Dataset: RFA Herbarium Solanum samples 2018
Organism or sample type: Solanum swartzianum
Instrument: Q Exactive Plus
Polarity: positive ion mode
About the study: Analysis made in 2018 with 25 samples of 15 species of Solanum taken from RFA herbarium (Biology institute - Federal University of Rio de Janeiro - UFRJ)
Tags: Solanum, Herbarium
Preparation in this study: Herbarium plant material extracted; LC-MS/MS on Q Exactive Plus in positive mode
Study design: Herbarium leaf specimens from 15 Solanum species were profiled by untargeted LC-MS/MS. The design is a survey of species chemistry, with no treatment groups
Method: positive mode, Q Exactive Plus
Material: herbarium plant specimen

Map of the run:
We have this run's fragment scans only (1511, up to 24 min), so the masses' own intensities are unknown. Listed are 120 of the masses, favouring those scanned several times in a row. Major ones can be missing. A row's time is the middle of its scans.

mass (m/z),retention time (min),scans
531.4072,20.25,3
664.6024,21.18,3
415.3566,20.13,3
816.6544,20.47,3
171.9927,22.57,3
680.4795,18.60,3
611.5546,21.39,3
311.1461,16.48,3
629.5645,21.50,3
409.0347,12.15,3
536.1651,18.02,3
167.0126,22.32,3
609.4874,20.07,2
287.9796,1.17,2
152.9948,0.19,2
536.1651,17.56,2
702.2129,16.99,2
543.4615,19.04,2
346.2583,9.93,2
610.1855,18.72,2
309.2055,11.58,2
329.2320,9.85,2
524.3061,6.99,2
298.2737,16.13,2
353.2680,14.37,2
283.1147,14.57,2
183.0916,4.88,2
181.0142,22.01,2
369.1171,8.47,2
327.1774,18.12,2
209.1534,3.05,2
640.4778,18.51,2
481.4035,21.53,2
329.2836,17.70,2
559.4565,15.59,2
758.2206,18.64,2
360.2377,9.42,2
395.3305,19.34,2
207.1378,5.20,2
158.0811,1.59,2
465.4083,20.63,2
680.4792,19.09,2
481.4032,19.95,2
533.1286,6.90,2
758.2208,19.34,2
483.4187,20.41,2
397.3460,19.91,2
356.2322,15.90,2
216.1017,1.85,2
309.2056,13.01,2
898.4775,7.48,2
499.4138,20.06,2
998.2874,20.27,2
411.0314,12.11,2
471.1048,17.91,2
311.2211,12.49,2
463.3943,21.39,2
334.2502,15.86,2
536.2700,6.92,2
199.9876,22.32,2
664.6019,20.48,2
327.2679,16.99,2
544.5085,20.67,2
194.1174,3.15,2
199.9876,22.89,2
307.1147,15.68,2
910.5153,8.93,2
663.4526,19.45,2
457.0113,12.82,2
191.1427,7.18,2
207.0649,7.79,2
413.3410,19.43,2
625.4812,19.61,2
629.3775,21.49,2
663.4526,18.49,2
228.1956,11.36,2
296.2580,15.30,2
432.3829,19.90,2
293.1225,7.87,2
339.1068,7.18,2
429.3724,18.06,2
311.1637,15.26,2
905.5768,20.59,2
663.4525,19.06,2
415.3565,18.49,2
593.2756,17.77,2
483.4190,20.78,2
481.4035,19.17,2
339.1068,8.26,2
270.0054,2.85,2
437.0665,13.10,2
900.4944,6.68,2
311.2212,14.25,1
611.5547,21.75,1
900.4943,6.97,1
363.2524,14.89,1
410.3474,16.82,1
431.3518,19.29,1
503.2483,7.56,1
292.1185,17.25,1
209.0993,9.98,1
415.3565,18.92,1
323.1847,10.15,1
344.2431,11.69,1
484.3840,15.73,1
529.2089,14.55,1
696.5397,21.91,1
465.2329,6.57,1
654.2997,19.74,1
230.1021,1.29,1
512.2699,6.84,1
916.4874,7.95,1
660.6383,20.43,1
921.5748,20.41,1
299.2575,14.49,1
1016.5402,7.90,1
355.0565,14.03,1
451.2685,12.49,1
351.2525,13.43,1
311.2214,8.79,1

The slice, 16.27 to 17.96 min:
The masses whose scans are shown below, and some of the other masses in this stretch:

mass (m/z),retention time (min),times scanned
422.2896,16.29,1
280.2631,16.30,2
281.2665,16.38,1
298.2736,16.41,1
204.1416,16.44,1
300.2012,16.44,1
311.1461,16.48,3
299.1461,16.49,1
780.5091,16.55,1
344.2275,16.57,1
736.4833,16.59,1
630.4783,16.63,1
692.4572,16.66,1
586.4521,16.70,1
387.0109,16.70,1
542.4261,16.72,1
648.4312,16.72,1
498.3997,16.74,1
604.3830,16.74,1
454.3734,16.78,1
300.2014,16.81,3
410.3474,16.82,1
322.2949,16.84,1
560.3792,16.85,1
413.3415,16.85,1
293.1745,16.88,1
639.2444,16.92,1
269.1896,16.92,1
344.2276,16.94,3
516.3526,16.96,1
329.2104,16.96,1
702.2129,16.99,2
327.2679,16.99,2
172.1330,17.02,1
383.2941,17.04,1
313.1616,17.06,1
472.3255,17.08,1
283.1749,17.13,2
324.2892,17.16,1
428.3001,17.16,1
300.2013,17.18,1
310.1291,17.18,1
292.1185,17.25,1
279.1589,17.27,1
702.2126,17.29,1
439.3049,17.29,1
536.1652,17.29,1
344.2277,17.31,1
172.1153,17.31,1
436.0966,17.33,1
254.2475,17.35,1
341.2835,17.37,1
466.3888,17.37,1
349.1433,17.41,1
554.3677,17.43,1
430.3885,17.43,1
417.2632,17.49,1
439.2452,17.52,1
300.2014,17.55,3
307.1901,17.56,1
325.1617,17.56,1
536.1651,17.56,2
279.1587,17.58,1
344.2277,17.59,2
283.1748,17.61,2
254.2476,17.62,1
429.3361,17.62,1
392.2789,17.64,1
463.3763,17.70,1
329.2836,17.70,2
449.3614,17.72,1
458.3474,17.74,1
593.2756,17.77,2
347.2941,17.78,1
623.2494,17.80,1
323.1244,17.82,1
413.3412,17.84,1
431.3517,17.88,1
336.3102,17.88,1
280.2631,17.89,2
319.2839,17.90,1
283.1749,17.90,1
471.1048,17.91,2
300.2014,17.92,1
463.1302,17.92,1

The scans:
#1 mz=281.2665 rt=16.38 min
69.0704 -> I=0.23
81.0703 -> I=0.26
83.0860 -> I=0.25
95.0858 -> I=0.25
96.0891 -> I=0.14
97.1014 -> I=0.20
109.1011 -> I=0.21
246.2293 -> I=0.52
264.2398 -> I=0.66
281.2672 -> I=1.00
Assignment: Losses from the precursor: NH3 to 264.2398, H2O + NH3 to 246.2293. The ion is C18H34NO+. What was isolated is the M+1 isotope of that ion. Estimated probability 0.98.

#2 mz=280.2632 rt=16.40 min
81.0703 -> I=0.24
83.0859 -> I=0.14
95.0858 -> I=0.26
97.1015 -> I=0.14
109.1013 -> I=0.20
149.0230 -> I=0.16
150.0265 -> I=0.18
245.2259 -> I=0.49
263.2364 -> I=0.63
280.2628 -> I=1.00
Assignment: Assigned product ions: 263.2364 C18H31O+, 245.2259 C18H29+, 95.0858 C7H11+. The ion is C18H34NO+. Estimated probability 1.00.

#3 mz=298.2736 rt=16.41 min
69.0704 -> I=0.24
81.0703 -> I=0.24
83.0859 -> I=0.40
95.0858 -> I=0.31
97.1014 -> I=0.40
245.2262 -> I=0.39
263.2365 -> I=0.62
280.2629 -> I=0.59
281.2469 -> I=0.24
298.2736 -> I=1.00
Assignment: Fragment formulas: 280.2629 C18H34NO+, 263.2365 C18H31O+, 97.1014 C7H13+. The ion is C18H36NO2+. Estimated probability 1.00.

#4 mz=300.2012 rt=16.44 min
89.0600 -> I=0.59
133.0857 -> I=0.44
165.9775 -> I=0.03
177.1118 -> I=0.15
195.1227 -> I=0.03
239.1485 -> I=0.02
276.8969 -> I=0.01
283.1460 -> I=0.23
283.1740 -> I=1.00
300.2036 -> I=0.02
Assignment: Assigned product ions: 283.1740 C12H27O7+, 133.0857 C6H13O3+, 89.0600 C4H9O2+. Best structure, with high confidence: Hexaethylene glycol, OCCOCCOCCOCCOCCOCCO (C12H26O7, [M+NH4]+). Estimated probability 0.92. Class: Organooxygen compounds.
Ranked candidates for C12H26O7 [M+NH4]+: Hexaethylene glycol, OCCOCCOCCOCCOCCOCCO, p=92% | other, p=8%

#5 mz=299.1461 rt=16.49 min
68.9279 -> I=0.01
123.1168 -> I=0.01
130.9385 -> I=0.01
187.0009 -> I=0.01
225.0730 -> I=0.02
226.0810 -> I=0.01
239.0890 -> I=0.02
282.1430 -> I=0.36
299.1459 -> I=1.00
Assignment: Fragment formulas: 239.0890 C16H15S+, 225.0730 C15H13S+. C19H23OS+; most likely C19H22OS as [M+H]+. No structure assigned. Estimated probability 0.73.

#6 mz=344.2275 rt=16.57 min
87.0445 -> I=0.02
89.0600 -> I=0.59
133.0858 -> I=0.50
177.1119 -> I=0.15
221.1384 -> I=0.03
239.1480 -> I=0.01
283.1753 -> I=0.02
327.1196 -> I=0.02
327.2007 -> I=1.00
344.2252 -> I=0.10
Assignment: Assigned ions: 327.2007 C14H31O8+, 177.1119 C8H17O4+, 133.0858 C6H13O3+, 89.0600 C4H9O2+. Best structure, with high confidence: heptaethylene glycol, OCCOCCOCCOCCOCCOCCOCCO (C14H30O8, [M+NH4]+). Estimated probability 0.95. Class: Organooxygen compounds.
Ranked candidates for C14H30O8 [M+NH4]+: heptaethylene glycol, OCCOCCOCCOCCOCCOCCOCCO, p=95% | other, p=5%

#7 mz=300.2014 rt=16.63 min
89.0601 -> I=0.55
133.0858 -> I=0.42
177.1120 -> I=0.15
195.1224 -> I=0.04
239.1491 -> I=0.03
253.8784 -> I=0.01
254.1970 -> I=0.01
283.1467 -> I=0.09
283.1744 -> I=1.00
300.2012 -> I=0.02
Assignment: Assigned ions: 283.1744 C12H27O7+, 133.0858 C6H13O3+, 89.0601 C4H9O2+. Best structure, with high confidence: Hexaethylene glycol, OCCOCCOCCOCCOCCOCCO (C12H26O7, [M+NH4]+). Estimated probability 0.93.
Ranked candidates for C12H26O7 [M+NH4]+: Hexaethylene glycol, OCCOCCOCCOCCOCCOCCO, p=93% | other, p=7%

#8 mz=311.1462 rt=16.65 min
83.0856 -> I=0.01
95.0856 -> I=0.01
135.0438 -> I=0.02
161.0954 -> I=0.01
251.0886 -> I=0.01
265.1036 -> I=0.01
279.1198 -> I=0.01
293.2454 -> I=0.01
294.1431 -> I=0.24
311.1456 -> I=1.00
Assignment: Tentative formulas, best first: C20H23OS+, score 0.41; C14H24NaO6+, score 0.29.

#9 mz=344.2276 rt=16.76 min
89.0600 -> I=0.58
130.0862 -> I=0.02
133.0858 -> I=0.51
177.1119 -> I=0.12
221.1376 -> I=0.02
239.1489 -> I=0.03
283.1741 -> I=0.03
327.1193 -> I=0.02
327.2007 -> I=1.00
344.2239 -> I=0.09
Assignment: Fragment formulas: 327.2007 C14H31O8+, 133.0858 C6H13O3+, 89.0600 C4H9O2+. Best structure, with high confidence: heptaethylene glycol, OCCOCCOCCOCCOCCOCCOCCO (C14H30O8, [M+NH4]+). Estimated probability 0.94. Class: Organooxygen compounds.
Ranked candidates for C14H30O8 [M+NH4]+: heptaethylene glycol, OCCOCCOCCOCCOCCOCCOCCO, p=94% | other, p=6%

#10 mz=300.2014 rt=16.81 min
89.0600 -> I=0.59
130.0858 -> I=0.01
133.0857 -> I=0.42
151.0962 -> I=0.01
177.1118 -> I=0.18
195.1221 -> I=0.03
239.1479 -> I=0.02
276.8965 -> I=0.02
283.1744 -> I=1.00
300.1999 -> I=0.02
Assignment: Assigned ions: 283.1744 C12H27O7+, 133.0857 C6H13O3+, 89.0600 C4H9O2+. Best structure, with high confidence: Hexaethylene glycol, OCCOCCOCCOCCOCCOCCO (C12H26O7, [M+NH4]+). Estimated probability 0.94. Class: Organooxygen compounds.
Ranked candidates for C12H26O7 [M+NH4]+: Hexaethylene glycol, OCCOCCOCCOCCOCCOCCO, p=94% | other, p=6%

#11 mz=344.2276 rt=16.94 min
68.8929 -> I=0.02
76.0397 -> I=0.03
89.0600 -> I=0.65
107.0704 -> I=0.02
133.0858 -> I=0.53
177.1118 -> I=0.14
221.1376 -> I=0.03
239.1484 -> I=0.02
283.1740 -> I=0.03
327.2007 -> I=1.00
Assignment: Fragments: 327.2007 C14H31O8+, 133.0858 C6H13O3+, 89.0600 C4H9O2+. Best structure, with high confidence: heptaethylene glycol, OCCOCCOCCOCCOCCOCCOCCO (C14H30O8, [M+NH4]+). Estimated probability 0.95. Class: Organooxygen compounds.
Ranked candidates for C14H30O8 [M+NH4]+: heptaethylene glycol, OCCOCCOCCOCCOCCOCCOCCO, p=95% | other, p=5%

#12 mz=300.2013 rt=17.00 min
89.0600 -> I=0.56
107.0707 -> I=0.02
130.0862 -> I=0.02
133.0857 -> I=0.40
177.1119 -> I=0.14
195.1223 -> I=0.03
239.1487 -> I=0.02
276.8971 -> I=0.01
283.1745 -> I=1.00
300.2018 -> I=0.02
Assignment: Assigned ions: 283.1745 C12H27O7+, 89.0600 C4H9O2+. Best structure, with high confidence: Hexaethylene glycol, OCCOCCOCCOCCOCCOCCO (C12H26O7, [M+NH4]+). Estimated probability 0.94. Class: Organooxygen compounds.
Ranked candidates for C12H26O7 [M+NH4]+: Hexaethylene glycol, OCCOCCOCCOCCOCCOCCO, p=94% | other, p=6%

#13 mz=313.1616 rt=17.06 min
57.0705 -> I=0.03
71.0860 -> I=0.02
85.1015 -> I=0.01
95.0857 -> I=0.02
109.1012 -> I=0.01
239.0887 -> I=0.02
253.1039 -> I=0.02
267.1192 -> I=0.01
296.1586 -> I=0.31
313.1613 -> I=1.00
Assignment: Peaks explained: 253.1039 C17H17S+, 239.0887 C16H15S+, 95.0857 C7H11+, 71.0860 C5H11+, 57.0705 C4H9+. Tentative composition C20H25OS+. Estimated probability 0.51.

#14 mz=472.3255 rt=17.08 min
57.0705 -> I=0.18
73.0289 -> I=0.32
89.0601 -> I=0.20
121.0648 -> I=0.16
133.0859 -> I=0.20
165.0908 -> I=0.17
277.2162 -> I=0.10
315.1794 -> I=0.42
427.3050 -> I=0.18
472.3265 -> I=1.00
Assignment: Losses from the precursor: CH3NO to 427.3050. Fragment formulas: 315.1794 C16H27O6+, 73.0289 C3H5O2+, 57.0705 C4H9+. C25H46NO7+; most likely C25H42O7 as [M+NH4]+. No structure assigned. Estimated probability 0.80. Class: Benzene and substituted derivatives.
Ranked candidates for C25H42O7 [M+NH4]+: CC(C)(C)CC(C)(C)c1ccc(OCCOCCOCCOCCOCCOC=O)cc1 (in silico), p=17% | other, p=83%

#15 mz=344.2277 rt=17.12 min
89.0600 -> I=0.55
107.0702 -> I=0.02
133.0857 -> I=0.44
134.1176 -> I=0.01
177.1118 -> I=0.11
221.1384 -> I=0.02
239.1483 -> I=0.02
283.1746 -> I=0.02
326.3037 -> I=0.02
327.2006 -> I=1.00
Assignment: Peaks explained: 327.2006 C14H31O8+, 89.0600 C4H9O2+. Best structure, with high confidence: heptaethylene glycol, OCCOCCOCCOCCOCCOCCOCCO (C14H30O8, [M+NH4]+). Estimated probability 0.94. Class: Organooxygen compounds.
Ranked candidates for C14H30O8 [M+NH4]+: heptaethylene glycol, OCCOCCOCCOCCOCCOCCOCCO, p=94% | other, p=6%

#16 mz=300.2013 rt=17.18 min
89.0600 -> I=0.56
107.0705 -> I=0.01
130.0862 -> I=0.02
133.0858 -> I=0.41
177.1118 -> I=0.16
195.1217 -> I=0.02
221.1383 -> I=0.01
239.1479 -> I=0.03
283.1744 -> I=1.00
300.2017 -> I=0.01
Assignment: Assigned ions: 283.1744 C12H27O7+, 133.0858 C6H13O3+, 89.0600 C4H9O2+. Best structure, with high confidence: Hexaethylene glycol, OCCOCCOCCOCCOCCOCCO (C12H26O7, [M+NH4]+). Estimated probability 0.94. Class: Organooxygen compounds.
Ranked candidates for C12H26O7 [M+NH4]+: Hexaethylene glycol, OCCOCCOCCOCCOCCOCCO, p=94% | other, p=6%

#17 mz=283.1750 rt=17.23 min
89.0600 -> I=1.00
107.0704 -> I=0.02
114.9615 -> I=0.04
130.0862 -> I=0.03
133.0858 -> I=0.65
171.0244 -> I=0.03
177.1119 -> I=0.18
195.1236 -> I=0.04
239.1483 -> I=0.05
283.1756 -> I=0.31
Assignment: Peaks explained: 239.1483 C10H23O6+, 177.1119 C8H17O4+, 133.0858 C6H13O3+, 89.0600 C4H9O2+. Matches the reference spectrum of Hexaethylene glycol. Formula C12H26O7, ion [M+H]+, structure OCCOCCOCCOCCOCCOCCO. Belongs to Organic oxygen compounds / Organooxygen compounds.

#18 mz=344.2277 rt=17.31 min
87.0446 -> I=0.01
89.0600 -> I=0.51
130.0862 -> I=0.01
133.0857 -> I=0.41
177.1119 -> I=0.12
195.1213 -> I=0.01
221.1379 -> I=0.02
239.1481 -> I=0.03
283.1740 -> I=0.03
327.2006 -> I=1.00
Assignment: Fragment formulas: 327.2006 C14H31O8+, 177.1119 C8H17O4+, 133.0857 C6H13O3+, 89.0600 C4H9O2+. Best structure, with high confidence: heptaethylene glycol, OCCOCCOCCOCCOCCOCCOCCO (C14H30O8, [M+NH4]+). Estimated probability 0.94.
Ranked candidates for C14H30O8 [M+NH4]+: heptaethylene glycol, OCCOCCOCCOCCOCCOCCOCCO, p=94% | other, p=6%

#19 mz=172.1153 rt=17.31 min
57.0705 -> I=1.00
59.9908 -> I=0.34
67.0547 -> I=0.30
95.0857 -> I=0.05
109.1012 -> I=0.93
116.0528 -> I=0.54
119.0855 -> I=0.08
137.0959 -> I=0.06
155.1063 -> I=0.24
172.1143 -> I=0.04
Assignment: Peaks explained: 116.0528 C5H10NS+, 109.1012 C8H13+, 57.0705 C4H9+. C9H18NS+; most likely C9H17NS as [M+H]+. No structure assigned. Estimated probability 0.93.
Ranked candidates for C9H17NS [M+H]+: 1-isothiocyanato-2,4,4-trimethylpentane, CC(CN=C=S)CC(C)(C)C, p=12% | 1-isothiocyanatooctane, CCCCCCCCN=C=S, p=11% | CC(C)CCCCCN=C=S (in silico), p=9% | 1-isothiocyanato-2-methylheptane, CCCCCC(C)CN=C=S, p=3% | other, p=65%

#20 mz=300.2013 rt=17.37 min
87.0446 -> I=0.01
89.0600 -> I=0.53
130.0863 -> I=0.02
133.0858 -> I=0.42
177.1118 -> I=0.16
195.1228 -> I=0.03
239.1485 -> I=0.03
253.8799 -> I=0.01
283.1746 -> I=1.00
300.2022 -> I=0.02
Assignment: Fragments: 283.1746 C12H27O7+, 133.0858 C6H13O3+, 89.0600 C4H9O2+. Best structure, with high confidence: Hexaethylene glycol, OCCOCCOCCOCCOCCOCCO (C12H26O7, [M+NH4]+). Estimated probability 0.94. Class: Organooxygen compounds.
Ranked candidates for C12H26O7 [M+NH4]+: Hexaethylene glycol, OCCOCCOCCOCCOCCOCCO, p=94% | other, p=6%

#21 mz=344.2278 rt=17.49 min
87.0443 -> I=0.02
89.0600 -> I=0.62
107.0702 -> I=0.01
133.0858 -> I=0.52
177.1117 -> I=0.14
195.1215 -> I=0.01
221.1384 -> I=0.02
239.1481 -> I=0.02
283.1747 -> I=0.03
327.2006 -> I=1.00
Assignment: Assigned product ions: 327.2006 C14H31O8+, 89.0600 C4H9O2+. Best structure, with high confidence: heptaethylene glycol, OCCOCCOCCOCCOCCOCCOCCO (C14H30O8, [M+NH4]+). Estimated probability 0.95.
Ranked candidates for C14H30O8 [M+NH4]+: heptaethylene glycol, OCCOCCOCCOCCOCCOCCOCCO, p=95% | other, p=5%

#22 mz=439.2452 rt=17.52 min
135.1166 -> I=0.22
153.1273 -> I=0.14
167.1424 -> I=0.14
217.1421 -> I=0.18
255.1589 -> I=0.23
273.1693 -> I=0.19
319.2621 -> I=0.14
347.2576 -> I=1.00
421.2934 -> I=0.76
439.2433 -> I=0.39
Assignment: Tentative composition C25H36NaO5+. This ion alone may not settle the call. Estimated probability 0.79.

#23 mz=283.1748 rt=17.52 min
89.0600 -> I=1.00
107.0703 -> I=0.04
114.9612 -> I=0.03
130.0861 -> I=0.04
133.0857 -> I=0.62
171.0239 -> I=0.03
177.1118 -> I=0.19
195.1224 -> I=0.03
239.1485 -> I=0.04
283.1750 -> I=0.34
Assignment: Fragment formulas: 239.1485 C10H23O6+, 177.1118 C8H17O4+, 133.0857 C6H13O3+, 89.0600 C4H9O2+. [M+H]+, C12H26O7, OCCOCCOCCOCCOCCOCCO, Hexaethylene glycol [level 2]

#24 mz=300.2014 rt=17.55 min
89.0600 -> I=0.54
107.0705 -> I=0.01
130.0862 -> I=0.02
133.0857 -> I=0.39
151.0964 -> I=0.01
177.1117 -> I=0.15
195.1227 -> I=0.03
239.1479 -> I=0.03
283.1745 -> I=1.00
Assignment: Fragment formulas: 283.1745 C12H27O7+, 133.0857 C6H13O3+, 89.0600 C4H9O2+. Best structure, with high confidence: Hexaethylene glycol, OCCOCCOCCOCCOCCOCCO (C12H26O7, [M+NH4]+). Estimated probability 0.94.
Ranked candidates for C12H26O7 [M+NH4]+: Hexaethylene glycol, OCCOCCOCCOCCOCCOCCO, p=94% | other, p=6%

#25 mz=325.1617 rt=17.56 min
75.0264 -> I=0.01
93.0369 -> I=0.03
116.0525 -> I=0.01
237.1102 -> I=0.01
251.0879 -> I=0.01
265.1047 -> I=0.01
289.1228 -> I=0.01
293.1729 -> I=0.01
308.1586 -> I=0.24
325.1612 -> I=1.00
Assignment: Tentative formulas, best first: C21H25OS+, score 0.45.

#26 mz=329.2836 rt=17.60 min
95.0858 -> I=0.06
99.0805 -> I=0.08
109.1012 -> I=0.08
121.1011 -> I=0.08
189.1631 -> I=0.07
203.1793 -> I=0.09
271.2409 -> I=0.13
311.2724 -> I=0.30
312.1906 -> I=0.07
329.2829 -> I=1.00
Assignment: The ion is C23H37O+. Estimated probability 1.00.
Ranked candidates: Rosterolone, CCCC1(O)CCC2C3CCC4CC(=O)CC(C)C4(C)C3CCC21C as [M+H-H2O]+, p=19% | CC(=O)CCC1CCC2C3CCC4CC(O)CCC4(C)C3CCC12C as [M+H-H2O]+, p=6% | tricosa-8,11,14,17,20-pentaen-2-one, CCC=CCC=CCC=CCC=CCC=CCCCCCC(C)=O as [M+H]+, p=6% | CCC1CC2C3CCC4CC(O)CCC4(C)C3CCC2(C)C1C(C)=O as [M+H-H2O]+, p=3% | other, p=66%

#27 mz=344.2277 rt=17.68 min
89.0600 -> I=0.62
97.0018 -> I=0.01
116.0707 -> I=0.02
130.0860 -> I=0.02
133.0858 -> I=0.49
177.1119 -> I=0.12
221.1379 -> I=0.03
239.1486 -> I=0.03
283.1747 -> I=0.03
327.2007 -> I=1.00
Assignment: Fragments: 327.2007 C14H31O8+, 133.0858 C6H13O3+, 89.0600 C4H9O2+. Best structure, with high confidence: heptaethylene glycol, OCCOCCOCCOCCOCCOCCOCCO (C14H30O8, [M+NH4]+). Estimated probability 0.95. Class: Organooxygen compounds.
Ranked candidates for C14H30O8 [M+NH4]+: heptaethylene glycol, OCCOCCOCCOCCOCCOCCOCCO, p=95% | other, p=5%

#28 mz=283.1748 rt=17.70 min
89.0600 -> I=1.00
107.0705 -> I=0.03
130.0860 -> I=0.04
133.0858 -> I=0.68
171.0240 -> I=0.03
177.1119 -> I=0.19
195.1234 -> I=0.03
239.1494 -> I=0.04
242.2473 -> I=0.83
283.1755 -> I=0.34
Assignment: Assigned product ions: 177.1119 C8H17O4+, 133.0858 C6H13O3+, 89.0600 C4H9O2+. Likely Hexaethylene glycol, OCCOCCOCCOCCOCCOCCO (C12H26O7, [M+H]+). Estimated probability 0.84. Class: Organooxygen compounds.
Ranked candidates for C12H26O7 [M+H]+: Hexaethylene glycol, OCCOCCOCCOCCOCCOCCO, p=84% | other, p=16%

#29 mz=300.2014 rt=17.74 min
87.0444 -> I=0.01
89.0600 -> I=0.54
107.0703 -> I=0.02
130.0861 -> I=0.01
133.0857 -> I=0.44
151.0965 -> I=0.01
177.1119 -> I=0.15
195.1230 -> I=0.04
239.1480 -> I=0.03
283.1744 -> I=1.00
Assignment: Assigned ions: 283.1744 C12H27O7+, 89.0600 C4H9O2+. Best structure, with high confidence: Hexaethylene glycol, OCCOCCOCCOCCOCCOCCO (C12H26O7, [M+NH4]+). Estimated probability 0.94. Class: Organooxygen compounds.
Ranked candidates for C12H26O7 [M+NH4]+: Hexaethylene glycol, OCCOCCOCCOCCOCCOCCO, p=94% | other, p=6%

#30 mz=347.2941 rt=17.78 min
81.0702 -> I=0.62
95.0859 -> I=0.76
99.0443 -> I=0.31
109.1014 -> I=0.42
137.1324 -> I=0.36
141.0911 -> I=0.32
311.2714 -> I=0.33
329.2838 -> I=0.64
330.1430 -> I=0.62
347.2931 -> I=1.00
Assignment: Assigned product ions: 329.2838 C23H37O+, 95.0859 C7H11+. The ion is C23H39O2+. Estimated probability 0.98.

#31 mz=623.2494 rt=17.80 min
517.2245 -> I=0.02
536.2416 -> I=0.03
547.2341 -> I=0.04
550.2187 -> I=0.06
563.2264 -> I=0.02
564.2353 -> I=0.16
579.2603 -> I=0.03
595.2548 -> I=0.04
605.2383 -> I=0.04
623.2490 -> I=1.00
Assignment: Losses from the precursor: H2O to 605.2383, CO to 595.2548, CO2 to 579.2603.

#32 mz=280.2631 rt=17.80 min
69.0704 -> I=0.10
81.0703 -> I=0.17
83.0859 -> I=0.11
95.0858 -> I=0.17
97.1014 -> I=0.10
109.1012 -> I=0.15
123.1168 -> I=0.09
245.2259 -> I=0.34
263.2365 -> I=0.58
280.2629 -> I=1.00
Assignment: Assigned ions: 263.2365 C18H31O+, 245.2259 C18H29+. The ion is C18H34NO+. Estimated probability 1.00.

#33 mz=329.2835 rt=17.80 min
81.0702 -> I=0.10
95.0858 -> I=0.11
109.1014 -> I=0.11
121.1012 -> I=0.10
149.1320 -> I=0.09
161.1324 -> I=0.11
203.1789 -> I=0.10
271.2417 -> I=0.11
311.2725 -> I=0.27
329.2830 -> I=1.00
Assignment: Assigned product ions: 311.2725 C23H35+, 161.1324 C12H17+, 109.1014 C8H13+, 95.0858 C7H11+. The ion is C23H37O+. Estimated probability 0.99.

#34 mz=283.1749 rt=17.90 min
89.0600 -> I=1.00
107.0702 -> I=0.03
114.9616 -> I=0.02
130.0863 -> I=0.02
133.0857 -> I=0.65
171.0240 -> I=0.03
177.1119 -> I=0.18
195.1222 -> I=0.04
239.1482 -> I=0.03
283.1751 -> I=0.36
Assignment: Fragments: 177.1119 C8H17O4+, 133.0857 C6H13O3+, 89.0600 C4H9O2+. [M+H]+, C12H26O7, OCCOCCOCCOCCOCCOCCO, Hexaethylene glycol [level 2] Regioisomers cannot be ruled out by MS2. Class: Organic oxygen compounds > Organooxygen compounds.

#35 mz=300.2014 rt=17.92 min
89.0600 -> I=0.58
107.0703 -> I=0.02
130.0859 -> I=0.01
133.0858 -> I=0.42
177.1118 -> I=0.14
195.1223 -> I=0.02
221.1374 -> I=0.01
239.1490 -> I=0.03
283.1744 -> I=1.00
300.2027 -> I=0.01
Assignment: Assigned product ions: 283.1744 C12H27O7+, 133.0858 C6H13O3+, 89.0600 C4H9O2+. Best structure, with high confidence: Hexaethylene glycol, OCCOCCOCCOCCOCCOCCO (C12H26O7, [M+NH4]+). Estimated probability 0.94. Class: Organooxygen compounds.
Ranked candidates for C12H26O7 [M+NH4]+: Hexaethylene glycol, OCCOCCOCCOCCOCCOCCO, p=94% | other, p=6%

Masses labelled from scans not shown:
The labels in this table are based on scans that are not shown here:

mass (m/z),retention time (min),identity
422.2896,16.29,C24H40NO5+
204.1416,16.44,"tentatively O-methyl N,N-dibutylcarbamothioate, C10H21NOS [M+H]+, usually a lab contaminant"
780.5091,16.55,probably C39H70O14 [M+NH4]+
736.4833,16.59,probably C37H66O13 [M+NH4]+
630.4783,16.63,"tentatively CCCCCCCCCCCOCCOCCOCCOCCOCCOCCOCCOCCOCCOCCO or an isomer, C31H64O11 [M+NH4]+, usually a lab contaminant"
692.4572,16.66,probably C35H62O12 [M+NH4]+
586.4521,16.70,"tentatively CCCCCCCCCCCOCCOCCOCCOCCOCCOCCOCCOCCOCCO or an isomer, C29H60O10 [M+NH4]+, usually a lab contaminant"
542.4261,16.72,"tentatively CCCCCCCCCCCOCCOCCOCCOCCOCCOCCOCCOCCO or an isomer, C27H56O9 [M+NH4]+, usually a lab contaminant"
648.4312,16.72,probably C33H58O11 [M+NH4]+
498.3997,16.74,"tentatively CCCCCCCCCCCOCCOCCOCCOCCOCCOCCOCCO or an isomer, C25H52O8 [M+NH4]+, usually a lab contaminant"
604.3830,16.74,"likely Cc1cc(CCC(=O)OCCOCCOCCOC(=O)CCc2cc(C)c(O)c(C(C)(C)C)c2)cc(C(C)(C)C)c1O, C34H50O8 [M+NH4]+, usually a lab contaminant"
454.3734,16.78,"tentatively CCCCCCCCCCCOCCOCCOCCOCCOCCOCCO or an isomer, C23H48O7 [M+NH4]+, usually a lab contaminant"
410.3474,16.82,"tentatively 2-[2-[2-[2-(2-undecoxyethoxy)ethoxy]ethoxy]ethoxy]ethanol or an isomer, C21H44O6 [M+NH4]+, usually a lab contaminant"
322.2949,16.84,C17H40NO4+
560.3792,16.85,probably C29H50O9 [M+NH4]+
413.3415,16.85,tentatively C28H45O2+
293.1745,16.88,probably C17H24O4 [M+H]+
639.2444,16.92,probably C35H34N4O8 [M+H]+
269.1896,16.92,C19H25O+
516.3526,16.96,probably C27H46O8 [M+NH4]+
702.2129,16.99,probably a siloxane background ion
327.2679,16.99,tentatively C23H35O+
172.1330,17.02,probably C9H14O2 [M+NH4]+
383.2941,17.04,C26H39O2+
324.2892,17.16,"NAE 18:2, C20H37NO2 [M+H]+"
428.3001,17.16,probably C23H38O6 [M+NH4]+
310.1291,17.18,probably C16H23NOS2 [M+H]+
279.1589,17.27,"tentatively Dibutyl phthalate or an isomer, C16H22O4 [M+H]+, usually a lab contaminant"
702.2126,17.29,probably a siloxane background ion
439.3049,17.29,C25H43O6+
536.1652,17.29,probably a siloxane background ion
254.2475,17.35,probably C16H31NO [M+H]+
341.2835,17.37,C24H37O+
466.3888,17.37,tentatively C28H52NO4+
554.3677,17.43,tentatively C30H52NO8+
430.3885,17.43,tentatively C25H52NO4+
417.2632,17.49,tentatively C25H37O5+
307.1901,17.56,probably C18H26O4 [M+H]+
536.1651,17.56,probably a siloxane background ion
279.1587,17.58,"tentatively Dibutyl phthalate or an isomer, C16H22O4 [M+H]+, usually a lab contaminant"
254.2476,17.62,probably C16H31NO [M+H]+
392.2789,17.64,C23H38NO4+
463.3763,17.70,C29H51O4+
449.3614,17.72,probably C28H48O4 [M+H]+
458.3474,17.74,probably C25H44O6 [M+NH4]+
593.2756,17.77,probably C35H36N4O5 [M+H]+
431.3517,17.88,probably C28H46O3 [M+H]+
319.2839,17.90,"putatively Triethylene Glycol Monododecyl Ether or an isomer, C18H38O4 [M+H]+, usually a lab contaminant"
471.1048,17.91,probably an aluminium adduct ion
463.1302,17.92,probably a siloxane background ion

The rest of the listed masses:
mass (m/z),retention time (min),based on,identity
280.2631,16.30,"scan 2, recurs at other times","C18H34NO+ (perhaps background, or a peak's tail)"
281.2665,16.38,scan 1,perhaps an isotope peak of C18H34NO+
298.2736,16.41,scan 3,C18H36NO2+
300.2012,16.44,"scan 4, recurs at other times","Hexaethylene glycol, C12H26O7 [M+NH4]+, usually a lab contaminant (perhaps background, or a peak's tail)"
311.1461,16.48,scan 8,no label
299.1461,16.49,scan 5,probably C19H22OS [M+H]+
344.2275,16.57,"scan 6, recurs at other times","heptaethylene glycol, C14H30O8 [M+NH4]+, usually a lab contaminant (perhaps background, or a peak's tail)"
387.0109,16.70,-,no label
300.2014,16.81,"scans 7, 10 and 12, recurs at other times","Hexaethylene glycol, C12H26O7 [M+NH4]+, usually a lab contaminant (perhaps background, or a peak's tail)"
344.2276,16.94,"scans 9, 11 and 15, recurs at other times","heptaethylene glycol, C14H30O8 [M+NH4]+, usually a lab contaminant (perhaps background, or a peak's tail)"
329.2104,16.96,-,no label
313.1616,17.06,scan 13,tentatively C20H25OS+
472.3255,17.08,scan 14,probably C25H42O7 [M+NH4]+
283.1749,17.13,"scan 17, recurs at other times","putatively Hexaethylene glycol, C12H26O7 [M+H]+, usually a lab contaminant (perhaps background, or a peak's tail)"
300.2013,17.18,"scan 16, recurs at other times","Hexaethylene glycol, C12H26O7 [M+NH4]+, usually a lab contaminant (perhaps background, or a peak's tail)"
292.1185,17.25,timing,probably [M+H-H2O]+ of the molecule that gives 310.1291 (C16H23NOS2)
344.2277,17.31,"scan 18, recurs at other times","heptaethylene glycol, C14H30O8 [M+NH4]+, usually a lab contaminant (perhaps background, or a peak's tail)"
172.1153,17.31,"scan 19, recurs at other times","probably C9H17NS [M+H]+ (perhaps background, or a peak's tail)"
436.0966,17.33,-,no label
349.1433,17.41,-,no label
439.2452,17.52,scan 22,tentatively C25H36NaO5+
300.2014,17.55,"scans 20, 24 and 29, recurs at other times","Hexaethylene glycol, C12H26O7 [M+NH4]+, usually a lab contaminant (perhaps background, or a peak's tail)"
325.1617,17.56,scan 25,no label
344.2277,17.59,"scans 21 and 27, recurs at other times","heptaethylene glycol, C14H30O8 [M+NH4]+, usually a lab contaminant (perhaps background, or a peak's tail)"
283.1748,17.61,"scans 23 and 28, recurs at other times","putatively Hexaethylene glycol, C12H26O7 [M+H]+, usually a lab contaminant (perhaps background, or a peak's tail)"
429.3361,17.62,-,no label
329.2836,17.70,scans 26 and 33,C23H37O+
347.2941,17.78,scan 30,C23H39O2+
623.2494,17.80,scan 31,no label
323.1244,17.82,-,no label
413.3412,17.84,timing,probably [M+H-H2O]+ of the molecule that gives 431.3517 (C28H46O3)
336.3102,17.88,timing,"probably [M+NH4]+ of the molecule that gives 319.2839 (putatively Triethylene Glycol Monododecyl Ether or an isomer), usually a lab contaminant"
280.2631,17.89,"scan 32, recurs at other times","C18H34NO+ (perhaps background, or a peak's tail)"
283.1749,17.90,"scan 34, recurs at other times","putatively Hexaethylene glycol, C12H26O7 [M+H]+, usually a lab contaminant (perhaps background, or a peak's tail)"
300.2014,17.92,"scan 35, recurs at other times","Hexaethylene glycol, C12H26O7 [M+NH4]+, usually a lab contaminant (perhaps background, or a peak's tail)"

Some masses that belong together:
- At 17.18 min, 2 masses probably come from one molecule, C16H23NOS2: 310.1291 [M+H]+ and 292.1185 [M+H-H2O]+.
- At 17.88 min, 2 masses probably come from one molecule, C28H46O3: 431.3517 [M+H]+ and 413.3412 [M+H-H2O]+.
- At 17.90 min, 2 masses probably come from one molecule, putatively Triethylene Glycol Monododecyl Ether or an isomer (C18H38O4), usually a lab contaminant: 319.2839 [M+H]+ and 336.3102 [M+NH4]+.